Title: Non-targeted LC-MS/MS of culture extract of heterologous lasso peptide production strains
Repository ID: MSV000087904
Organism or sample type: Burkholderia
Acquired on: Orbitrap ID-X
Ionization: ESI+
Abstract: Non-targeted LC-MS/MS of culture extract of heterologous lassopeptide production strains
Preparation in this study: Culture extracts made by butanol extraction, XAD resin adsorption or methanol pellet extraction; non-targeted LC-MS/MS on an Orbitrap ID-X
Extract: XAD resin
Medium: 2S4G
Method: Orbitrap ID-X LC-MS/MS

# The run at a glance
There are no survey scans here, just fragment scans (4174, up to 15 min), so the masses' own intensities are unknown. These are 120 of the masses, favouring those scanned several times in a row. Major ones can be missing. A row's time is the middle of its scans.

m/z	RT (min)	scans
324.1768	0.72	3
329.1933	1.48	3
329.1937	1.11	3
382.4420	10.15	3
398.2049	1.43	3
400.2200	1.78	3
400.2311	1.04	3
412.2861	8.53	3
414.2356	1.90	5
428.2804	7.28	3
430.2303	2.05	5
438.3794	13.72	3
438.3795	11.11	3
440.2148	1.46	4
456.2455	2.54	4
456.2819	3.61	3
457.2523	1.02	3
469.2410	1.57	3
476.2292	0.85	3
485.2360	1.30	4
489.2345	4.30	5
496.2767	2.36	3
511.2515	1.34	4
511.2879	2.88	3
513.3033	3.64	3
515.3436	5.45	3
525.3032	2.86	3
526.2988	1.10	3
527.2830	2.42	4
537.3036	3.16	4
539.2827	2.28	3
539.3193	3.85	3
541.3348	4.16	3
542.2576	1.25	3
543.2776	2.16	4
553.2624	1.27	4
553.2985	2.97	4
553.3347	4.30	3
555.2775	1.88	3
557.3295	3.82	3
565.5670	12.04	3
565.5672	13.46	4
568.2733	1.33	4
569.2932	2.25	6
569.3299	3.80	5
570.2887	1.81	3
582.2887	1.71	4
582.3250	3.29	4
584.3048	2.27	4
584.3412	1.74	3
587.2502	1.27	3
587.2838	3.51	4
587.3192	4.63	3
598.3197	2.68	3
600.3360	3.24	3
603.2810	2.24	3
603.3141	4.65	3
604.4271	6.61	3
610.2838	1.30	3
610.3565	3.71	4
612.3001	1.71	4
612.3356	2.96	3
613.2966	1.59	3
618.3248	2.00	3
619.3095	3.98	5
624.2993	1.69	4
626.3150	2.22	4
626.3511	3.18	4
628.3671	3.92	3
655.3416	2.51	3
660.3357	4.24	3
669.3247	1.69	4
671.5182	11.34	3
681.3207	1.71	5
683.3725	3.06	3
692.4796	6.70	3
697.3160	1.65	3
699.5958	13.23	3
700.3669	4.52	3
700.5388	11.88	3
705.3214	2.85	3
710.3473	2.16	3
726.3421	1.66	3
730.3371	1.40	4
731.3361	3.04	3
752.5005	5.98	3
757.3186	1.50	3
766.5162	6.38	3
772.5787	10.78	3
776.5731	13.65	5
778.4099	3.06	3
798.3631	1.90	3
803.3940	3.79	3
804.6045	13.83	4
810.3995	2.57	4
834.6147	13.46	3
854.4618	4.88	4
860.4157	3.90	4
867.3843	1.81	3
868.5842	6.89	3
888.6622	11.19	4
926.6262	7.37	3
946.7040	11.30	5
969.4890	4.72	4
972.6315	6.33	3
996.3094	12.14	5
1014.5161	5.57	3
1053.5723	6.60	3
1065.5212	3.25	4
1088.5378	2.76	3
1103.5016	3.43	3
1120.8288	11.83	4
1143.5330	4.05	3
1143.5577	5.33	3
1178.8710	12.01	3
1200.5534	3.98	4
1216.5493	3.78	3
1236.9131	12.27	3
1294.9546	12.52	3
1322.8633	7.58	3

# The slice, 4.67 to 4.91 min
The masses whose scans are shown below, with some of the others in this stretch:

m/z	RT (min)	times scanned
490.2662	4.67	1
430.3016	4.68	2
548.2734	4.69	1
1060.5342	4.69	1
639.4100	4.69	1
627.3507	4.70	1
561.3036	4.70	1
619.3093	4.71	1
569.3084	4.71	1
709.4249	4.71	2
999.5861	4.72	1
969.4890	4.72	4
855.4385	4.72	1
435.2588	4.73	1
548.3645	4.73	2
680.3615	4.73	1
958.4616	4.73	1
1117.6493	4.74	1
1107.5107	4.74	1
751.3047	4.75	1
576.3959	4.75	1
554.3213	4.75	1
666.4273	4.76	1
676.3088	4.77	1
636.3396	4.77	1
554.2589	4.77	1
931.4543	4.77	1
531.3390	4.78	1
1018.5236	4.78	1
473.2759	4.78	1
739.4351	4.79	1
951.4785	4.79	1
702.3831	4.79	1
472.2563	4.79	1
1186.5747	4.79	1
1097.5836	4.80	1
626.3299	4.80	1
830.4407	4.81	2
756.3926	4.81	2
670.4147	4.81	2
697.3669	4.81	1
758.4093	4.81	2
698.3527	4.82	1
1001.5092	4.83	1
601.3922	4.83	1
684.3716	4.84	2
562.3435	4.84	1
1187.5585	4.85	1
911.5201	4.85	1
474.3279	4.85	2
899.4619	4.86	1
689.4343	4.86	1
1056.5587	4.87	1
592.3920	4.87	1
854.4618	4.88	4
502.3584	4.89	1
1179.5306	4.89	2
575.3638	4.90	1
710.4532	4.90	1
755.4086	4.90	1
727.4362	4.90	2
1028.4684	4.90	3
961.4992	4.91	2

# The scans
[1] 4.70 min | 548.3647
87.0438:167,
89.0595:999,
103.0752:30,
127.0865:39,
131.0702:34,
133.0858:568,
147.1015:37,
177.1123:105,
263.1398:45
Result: C24H54NO12+; most likely C24H50O12 as [M+NH4]+. No structure assigned.
Fragment ions: 87.0438 C4H7O2+ | 89.0595 C4H9O2+ | 133.0858 C6H13O3+ | 177.1123 C8H17O4+
Structure candidates for C24H50O12 [M+NH4]+, most likely first: CCOCCOCCOCCOCCOCCOCCOCCOCCOCCOCCOCCO (in silico) 13% | other 87%

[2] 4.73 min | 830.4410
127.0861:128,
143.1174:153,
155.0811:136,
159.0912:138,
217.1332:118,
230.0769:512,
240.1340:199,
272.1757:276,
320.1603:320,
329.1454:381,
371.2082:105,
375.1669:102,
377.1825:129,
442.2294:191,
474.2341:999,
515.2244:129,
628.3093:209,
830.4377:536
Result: Low-mass fragments fit 159.0912 C10H11N2+.

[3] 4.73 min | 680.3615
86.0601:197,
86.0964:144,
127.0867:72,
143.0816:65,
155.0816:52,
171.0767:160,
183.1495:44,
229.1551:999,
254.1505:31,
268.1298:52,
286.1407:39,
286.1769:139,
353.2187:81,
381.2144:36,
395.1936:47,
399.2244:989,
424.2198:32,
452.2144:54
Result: Low-mass fragments fit 171.0767 C7H11N2O3+, 143.0816 C6H11N2O2+, 86.0964 C5H12N+, 86.0601 C4H8NO+.

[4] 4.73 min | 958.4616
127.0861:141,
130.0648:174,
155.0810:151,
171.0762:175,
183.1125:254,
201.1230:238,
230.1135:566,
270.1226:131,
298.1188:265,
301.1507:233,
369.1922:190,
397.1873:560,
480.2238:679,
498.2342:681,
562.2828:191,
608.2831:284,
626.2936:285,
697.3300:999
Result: Low-mass fragments fit 171.0762 C7H11N2O3+, 130.0648 C9H8N+. Often a marker: 130.0648 (indole methylene); isomers are possible.

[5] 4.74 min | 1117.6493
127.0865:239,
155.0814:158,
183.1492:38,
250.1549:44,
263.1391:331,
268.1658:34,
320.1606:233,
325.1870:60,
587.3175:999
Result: Unknown.

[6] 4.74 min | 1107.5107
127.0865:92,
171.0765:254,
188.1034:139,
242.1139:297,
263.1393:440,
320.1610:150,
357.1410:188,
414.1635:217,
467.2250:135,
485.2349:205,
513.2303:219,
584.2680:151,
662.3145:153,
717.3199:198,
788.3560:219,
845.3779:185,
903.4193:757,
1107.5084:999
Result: Low-mass fragments fit 171.0765 C7H11N2O3+.

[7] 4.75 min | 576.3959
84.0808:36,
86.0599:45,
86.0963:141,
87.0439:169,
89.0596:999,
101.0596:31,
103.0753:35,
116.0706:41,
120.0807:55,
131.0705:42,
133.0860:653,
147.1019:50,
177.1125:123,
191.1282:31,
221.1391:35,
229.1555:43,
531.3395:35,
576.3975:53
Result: C26H58NO12+; most likely C26H54O12 as [M+NH4]+. No structure assigned.
Fragment ions: 87.0439 C4H7O2+ | 89.0596 C4H9O2+ | 131.0705 C6H11O3+ | 133.0860 C6H13O3+ | 147.1019 C7H15O3+ | 177.1125 C8H17O4+ | 576.3975 precursor

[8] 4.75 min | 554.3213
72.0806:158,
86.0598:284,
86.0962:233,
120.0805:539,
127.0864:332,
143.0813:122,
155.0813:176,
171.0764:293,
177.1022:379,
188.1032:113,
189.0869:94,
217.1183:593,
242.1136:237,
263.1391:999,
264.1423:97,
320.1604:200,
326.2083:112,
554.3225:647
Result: Low-mass fragments fit 171.0764 C7H11N2O3+, 143.0813 C6H11N2O2+, 120.0805 C8H10N+, 86.0962 C5H12N+, 86.0598 C4H8NO+, 72.0806 C4H10N+. Often a marker: 120.0805 (phenylalanine immonium), 86.0962 (leucine or isoleucine immonium); isomers are possible.

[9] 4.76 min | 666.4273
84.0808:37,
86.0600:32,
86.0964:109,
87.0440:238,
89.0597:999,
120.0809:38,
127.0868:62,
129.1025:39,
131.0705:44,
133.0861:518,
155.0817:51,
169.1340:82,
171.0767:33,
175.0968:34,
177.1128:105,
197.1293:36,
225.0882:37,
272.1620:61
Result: C29H64NO15+; most likely C29H60O15 as [M+NH4]+. No structure assigned. Class: Organooxygen compounds.
Fragment ions: 87.0440 C4H7O2+ | 89.0597 C4H9O2+ | 131.0705 C6H11O3+ | 133.0861 C6H13O3+ | 177.1128 C8H17O4+
Structure candidates for C29H60O15 [M+NH4]+, most likely first: COCCOCCOCCOCCOCCOCCOCCOCCOCCOCCOCCOCCOCCOCCO 16% | OCCOCCOCCOCCOCCOCCOCCCOCCOCCOCCOCCOCCOCCOCCO (in silico) 6% | other 78%

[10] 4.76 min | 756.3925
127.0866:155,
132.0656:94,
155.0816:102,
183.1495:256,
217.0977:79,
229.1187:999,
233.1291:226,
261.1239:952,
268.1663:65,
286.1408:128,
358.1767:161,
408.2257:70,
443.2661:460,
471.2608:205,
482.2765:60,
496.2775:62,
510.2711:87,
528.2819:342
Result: Best ion formula, uncertain: C37H54N7O10+. Another ion of the same compound would help confirm this.
Fragment ions: 132.0656 C5H10NO3+ | 183.1495 C10H19N2O+ | 217.0977 C12H13N2O2+ | 229.1187 C10H17N2O4+ | 233.1291 C13H17N2O2+ | 261.1239 C14H17N2O3+ | 268.1663 C13H22N3O3+ | 496.2775 C23H38N5O7+

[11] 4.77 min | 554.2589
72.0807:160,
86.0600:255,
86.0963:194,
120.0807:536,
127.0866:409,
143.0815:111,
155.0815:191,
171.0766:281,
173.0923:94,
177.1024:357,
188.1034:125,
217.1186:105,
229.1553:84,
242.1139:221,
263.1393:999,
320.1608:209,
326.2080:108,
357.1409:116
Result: Low-mass fragments fit 173.0923 C7H13N2O3+, 171.0766 C7H11N2O3+, 143.0815 C6H11N2O2+, 120.0807 C8H10N+, 86.0963 C5H12N+, 86.0600 C4H8NO+, 72.0807 C4H10N+. Often a marker: 120.0807 (phenylalanine immonium), 86.0963 (leucine or isoleucine immonium); isomers are possible.

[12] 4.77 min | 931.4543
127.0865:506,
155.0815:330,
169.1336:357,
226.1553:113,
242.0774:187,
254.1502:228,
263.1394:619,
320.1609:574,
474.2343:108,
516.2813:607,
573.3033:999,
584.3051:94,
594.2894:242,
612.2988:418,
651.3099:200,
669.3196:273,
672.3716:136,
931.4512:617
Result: Best ion formula, uncertain: C45H64N8NaO12+. Another ion of the same compound would help confirm this.
Fragment ions: 169.1336 C9H17N2O+ | 226.1553 C11H20N3O2+ | 242.0774 C9H12N3O5+ | 254.1502 C12H20N3O3+ | 263.1394 C14H19N2O3+ | 931.4512 precursor

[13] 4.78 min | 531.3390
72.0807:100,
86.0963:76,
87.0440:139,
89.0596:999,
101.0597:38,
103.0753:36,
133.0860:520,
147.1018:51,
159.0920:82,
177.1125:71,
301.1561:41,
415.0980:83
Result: Elutes with scan 1, and together they fit one molecule, C24H50O12, as [M+NH4]+ there and [M+H]+ here. So this ion is probably C24H51O12+.
Fragment ions: 87.0440 C4H7O2+ | 89.0596 C4H9O2+ | 133.0860 C6H13O3+ | 147.1018 C7H15O3+ | 177.1125 C8H17O4+

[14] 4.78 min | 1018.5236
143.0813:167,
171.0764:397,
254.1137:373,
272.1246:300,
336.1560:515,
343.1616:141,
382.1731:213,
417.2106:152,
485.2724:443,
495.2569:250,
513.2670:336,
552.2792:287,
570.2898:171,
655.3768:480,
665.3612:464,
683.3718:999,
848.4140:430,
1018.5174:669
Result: Low-mass fragments fit 171.0764 C7H11N2O3+, 143.0813 C6H11N2O2+.

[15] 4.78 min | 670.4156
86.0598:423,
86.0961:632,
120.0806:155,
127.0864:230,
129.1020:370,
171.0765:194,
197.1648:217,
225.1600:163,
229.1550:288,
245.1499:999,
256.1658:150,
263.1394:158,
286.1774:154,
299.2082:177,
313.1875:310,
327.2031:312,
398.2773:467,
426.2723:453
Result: Low-mass fragments fit 171.0765 C7H11N2O3+, 120.0806 C8H10N+, 86.0961 C5H12N+, 86.0598 C4H8NO+. Often a marker: 120.0806 (phenylalanine immonium), 86.0961 (leucine or isoleucine immonium); isomers are possible.

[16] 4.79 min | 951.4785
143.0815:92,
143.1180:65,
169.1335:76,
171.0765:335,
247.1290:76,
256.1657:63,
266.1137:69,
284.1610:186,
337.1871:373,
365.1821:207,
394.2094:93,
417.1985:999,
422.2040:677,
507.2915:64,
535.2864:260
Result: Low-mass fragments fit 171.0765 C7H11N2O3+, 169.1335 C9H17N2O+, 143.1180 C7H15N2O+, 143.0815 C6H11N2O2+.

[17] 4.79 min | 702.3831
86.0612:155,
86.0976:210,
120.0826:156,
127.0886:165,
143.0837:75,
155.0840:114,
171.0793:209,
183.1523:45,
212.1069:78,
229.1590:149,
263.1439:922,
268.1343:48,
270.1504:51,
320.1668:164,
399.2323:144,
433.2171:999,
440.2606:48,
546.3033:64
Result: Best ion formula, uncertain: C34H52N7O9+. Another ion of the same compound would help confirm this.
Fragment ions: 171.0793 C10H9N3+• | 212.1069 C14H14NO+ | 229.1590 C16H21O+ | 263.1439 C19H19O+ | 268.1343 C17H18NO2+ | 320.1668 C10H22N7O5+ | 546.3033 C26H40N7O6+ loss of C8H12O3

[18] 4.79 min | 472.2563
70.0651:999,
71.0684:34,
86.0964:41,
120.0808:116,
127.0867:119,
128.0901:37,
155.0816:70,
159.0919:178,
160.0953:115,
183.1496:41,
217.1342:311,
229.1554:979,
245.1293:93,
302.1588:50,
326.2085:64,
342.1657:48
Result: C24H34N5O5+; most likely C24H33N5O5 as [M+H]+. No structure assigned.
Fragment ions: 70.0651 C4H8N+ | 86.0964 C5H12N+ | 120.0808 C8H10N+ | 159.0919 C10H11N2+ | 183.1496 C10H19N2O+ | 217.1342 C13H17N2O+ | 229.1554 C11H21N2O3+ | 245.1293 C14H17N2O2+ | 326.2085 C16H28N3O4+ loss of C8H6N2O

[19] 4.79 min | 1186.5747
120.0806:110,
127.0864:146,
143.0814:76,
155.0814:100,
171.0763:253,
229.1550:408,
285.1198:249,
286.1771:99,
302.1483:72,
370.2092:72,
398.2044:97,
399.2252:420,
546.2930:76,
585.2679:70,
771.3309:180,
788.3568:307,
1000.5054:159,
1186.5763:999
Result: Low-mass fragments fit 171.0763 C7H11N2O3+, 143.0814 C6H11N2O2+, 120.0806 C8H10N+. Often a marker: 120.0806 (phenylalanine immonium); isomers are possible.

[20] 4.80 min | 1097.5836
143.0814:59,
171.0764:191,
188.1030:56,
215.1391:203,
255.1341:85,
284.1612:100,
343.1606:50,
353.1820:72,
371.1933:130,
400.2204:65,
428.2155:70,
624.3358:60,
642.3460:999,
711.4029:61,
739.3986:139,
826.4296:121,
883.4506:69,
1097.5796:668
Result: Best ion formula, uncertain: C48H81N12O17+. Another ion of the same compound would help confirm this.
Fragment ions: 143.0814 C6H11N2O2+ | 171.0764 C7H11N2O3+ | 188.1030 C7H14N3O3+ | 215.1391 C10H19N2O3+ | 255.1341 C12H19N2O4+ | 1097.5796 precursor

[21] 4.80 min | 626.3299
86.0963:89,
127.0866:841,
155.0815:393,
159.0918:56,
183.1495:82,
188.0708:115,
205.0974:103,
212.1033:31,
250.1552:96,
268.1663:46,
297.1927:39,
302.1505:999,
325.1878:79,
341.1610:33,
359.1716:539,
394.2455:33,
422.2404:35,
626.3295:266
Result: C31H44N7O7+; most likely C31H43N7O7 as [M+H]+. No structure assigned.
Fragment ions: 86.0963 C5H12N+ | 159.0918 C10H11N2+ | 183.1495 C10H19N2O+ | 188.0708 C11H10NO2+ | 205.0974 C11H13N2O2+ | 250.1552 C13H20N3O2+ | 268.1663 C13H22N3O3+ | 302.1505 C16H20N3O3+ | 325.1878 C15H25N4O4+ | 359.1716 C18H23N4O4+ | 626.3295 precursor
Structure candidates for C31H43N7O7 [M+H]+, most likely first: CC(C)CC(NC(=O)C1CCCN1C(=O)CN)C(=O)NCC(=O)N1CCCC1C(=O)NC(Cc1c[nH]c2ccccc12)C(=O)O (in silico) 10% | CCC(C)C(NC(=O)C1CCCN1C(=O)CN)C(=O)NCC(=O)N1CCCC1C(=O)NC(Cc1c[nH]c2ccccc12)C(=O)O (in silico) 5% | other 85%

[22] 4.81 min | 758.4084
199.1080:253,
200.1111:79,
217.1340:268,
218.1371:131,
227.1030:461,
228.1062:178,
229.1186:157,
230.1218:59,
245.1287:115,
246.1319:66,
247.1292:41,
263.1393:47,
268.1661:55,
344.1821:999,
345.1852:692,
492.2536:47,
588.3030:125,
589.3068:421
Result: C37H56N7O10+; most likely C37H55N7O10 as [M+H]+. No structure assigned.
Fragment ions: 199.1080 C9H15N2O3+ | 217.1340 C13H17N2O+ | 227.1030 C10H15N2O4+ | 229.1186 C10H17N2O4+ | 245.1287 C14H17N2O2+ | 246.1319 C7H16N7O3+ | 247.1292 C10H19N2O5+ | 263.1393 C14H19N2O3+ | 268.1661 C13H22N3O3+ | 345.1852 C24H25O2+ | 588.3030 C29H42N5O8+ loss of C8H14N2O2 | 589.3068 C24H43N7O10+•
Structure candidates for C37H55N7O10 [M+H]+, most likely first: CC(NC(=O)C(N)C(C)C)C(=O)N1CCCC1C(=O)NC(Cc1ccccc1)C(=O)N1CCCC1C(=O)NC(CCC(=O)O)C(=O)NC(C(=O)O)C(C)C (in silico) 22% | other 78%

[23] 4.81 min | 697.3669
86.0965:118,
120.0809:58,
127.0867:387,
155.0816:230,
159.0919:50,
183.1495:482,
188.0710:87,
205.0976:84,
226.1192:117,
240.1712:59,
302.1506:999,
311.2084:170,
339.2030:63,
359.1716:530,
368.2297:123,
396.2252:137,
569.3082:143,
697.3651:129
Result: Best ion formula, uncertain: C34H49N8O8+. Another ion of the same compound would help confirm this.
Fragment ions: 86.0965 C5H12N+ | 120.0809 C8H10N+ | 159.0919 C10H11N2+ | 183.1495 C10H19N2O+ | 188.0710 C11H10NO2+ | 205.0976 C11H13N2O2+ | 226.1192 C10H16N3O3+ | 240.1712 C12H22N3O2+ | 302.1506 C16H20N3O3+ | 311.2084 C15H27N4O3+ | 396.2252 C18H30N5O5+ | 569.3082 C29H41N6O6+ loss of C5H8N2O2 | 697.3651 precursor

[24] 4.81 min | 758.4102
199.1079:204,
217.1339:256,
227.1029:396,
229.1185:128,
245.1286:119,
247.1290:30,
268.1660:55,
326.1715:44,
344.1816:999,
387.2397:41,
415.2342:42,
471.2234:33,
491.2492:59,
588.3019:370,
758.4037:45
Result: C37H56N7O10+; most likely C37H55N7O10 as [M+H]+. No structure assigned. Class: Carboxylic acids and derivatives.
Fragment ions: 199.1079 C9H15N2O3+ | 217.1339 C13H17N2O+ | 227.1029 C10H15N2O4+ | 229.1185 C10H17N2O4+ | 245.1286 C14H17N2O2+ | 268.1660 C13H22N3O3+ | 344.1816 C15H26N3O6+ | 387.2397 C21H31N4O3+ | 491.2492 C24H35N4O7+ | 588.3019 C29H42N5O8+ loss of C8H14N2O2 | 758.4037 precursor
Structure candidates for C37H55N7O10 [M+H]+, most likely first: CC(NC(=O)C(N)C(C)C)C(=O)N1CCCC1C(=O)NC(Cc1ccccc1)C(=O)N1CCCC1C(=O)NC(CCC(=O)O)C(=O)NC(C(=O)O)C(C)C (in silico) 22% | other 78%

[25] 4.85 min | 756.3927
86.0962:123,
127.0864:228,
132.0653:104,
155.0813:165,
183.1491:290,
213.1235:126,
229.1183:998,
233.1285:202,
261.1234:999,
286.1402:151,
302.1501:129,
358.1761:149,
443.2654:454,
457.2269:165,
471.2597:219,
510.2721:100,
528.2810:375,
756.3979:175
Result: Best ion formula, uncertain: C37H54N7O10+. Another ion of the same compound would help confirm this.
Fragment ions: 86.0962 C5H12N+ | 132.0653 C5H10NO3+ | 183.1491 C10H19N2O+ | 213.1235 C10H17N2O3+ | 229.1183 C10H17N2O4+ | 233.1285 C13H17N2O2+ | 261.1234 C14H17N2O3+ | 302.1501 C16H20N3O3+ | 358.1761 C19H24N3O4+ | 457.2269 C15H33N6O10+ | 756.3979 precursor

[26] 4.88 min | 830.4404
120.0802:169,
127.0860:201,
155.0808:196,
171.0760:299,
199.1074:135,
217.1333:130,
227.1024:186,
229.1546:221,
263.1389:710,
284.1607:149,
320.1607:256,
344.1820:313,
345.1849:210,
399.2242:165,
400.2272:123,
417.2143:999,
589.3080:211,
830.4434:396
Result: Low-mass fragments fit 171.0760 C7H11N2O3+, 120.0802 C8H10N+. Often a marker: 120.0802 (phenylalanine immonium); isomers are possible.

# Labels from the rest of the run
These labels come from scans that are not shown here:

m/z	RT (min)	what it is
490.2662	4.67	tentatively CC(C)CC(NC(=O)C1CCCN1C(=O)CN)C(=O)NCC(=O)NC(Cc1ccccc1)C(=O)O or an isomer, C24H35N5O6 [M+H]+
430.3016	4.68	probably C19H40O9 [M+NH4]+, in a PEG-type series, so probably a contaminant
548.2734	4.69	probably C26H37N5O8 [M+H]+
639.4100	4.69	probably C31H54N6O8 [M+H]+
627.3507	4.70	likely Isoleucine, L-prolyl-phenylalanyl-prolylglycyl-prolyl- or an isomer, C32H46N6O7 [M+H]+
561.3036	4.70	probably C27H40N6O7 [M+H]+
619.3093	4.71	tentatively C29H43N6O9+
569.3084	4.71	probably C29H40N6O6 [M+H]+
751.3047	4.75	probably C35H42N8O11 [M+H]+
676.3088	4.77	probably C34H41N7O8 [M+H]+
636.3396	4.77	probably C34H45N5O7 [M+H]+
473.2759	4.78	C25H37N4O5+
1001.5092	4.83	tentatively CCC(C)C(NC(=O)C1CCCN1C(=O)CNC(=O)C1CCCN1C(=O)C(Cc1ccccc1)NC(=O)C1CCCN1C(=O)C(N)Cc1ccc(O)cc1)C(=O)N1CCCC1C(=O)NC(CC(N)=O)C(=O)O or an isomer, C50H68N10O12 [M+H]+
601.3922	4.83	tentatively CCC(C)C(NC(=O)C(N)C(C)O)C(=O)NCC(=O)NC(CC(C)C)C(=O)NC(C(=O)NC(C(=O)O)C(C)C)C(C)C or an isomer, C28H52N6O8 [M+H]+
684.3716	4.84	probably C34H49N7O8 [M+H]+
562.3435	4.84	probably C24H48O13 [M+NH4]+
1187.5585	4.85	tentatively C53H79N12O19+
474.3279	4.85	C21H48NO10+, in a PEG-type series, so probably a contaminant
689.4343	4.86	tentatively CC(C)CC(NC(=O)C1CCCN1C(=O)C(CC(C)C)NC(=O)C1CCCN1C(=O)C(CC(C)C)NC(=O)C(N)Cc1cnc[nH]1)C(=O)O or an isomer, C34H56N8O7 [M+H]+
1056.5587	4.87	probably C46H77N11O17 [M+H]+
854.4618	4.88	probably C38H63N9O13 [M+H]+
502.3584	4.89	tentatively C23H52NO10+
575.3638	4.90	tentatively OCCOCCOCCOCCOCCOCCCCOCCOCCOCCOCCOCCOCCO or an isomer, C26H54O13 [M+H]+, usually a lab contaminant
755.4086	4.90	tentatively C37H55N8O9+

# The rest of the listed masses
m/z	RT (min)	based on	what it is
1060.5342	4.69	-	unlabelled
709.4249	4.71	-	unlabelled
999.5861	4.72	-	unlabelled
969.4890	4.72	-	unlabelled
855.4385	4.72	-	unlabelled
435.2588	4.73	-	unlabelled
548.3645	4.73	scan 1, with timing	probably [M+NH4]+ of the molecule that gives 531.3390 (C24H50O12)
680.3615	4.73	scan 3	unlabelled
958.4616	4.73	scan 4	unlabelled
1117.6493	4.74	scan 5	unlabelled
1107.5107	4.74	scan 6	unlabelled
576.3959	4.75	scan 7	probably C26H54O12 [M+NH4]+
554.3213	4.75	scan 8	unlabelled
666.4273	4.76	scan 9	probably C29H60O15 [M+NH4]+
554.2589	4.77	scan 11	unlabelled
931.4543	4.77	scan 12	tentatively C45H64N8NaO12+
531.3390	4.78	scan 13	probably C24H50O12 [M+H]+
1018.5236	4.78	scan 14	unlabelled
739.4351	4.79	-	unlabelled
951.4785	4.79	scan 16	unlabelled
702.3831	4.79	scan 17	tentatively C34H52N7O9+
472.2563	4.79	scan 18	probably C24H33N5O5 [M+H]+
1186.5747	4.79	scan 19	unlabelled
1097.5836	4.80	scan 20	tentatively C48H81N12O17+
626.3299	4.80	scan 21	probably C31H43N7O7 [M+H]+
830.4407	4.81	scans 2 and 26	unlabelled
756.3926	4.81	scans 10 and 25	tentatively C37H54N7O10+
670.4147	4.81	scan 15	unlabelled
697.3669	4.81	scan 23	tentatively C34H49N8O8+
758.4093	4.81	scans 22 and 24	probably C37H55N7O10 [M+H]+
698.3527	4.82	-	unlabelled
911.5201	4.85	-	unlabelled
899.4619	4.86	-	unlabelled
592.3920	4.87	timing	probably [M+NH4]+ of the molecule that gives 575.3638 (tentatively OCCOCCOCCOCCOCCOCCCCOCCOCCOCCOCCOCCOCCO or an isomer), usually a lab contaminant
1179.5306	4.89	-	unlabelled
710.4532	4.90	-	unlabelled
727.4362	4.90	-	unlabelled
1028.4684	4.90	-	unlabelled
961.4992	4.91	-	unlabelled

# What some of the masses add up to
- At 4.78 min, 2 masses probably come from one molecule, C24H50O12: 531.3390 [M+H]+ and 548.3645 [M+NH4]+.
- At 4.90 min, 2 masses probably come from one molecule, tentatively OCCOCCOCCOCCOCCOCCCCOCCOCCOCCOCCOCCOCCO or an isomer (C26H54O13), usually a lab contaminant: 575.3638 [M+H]+ and 592.3920 [M+NH4]+.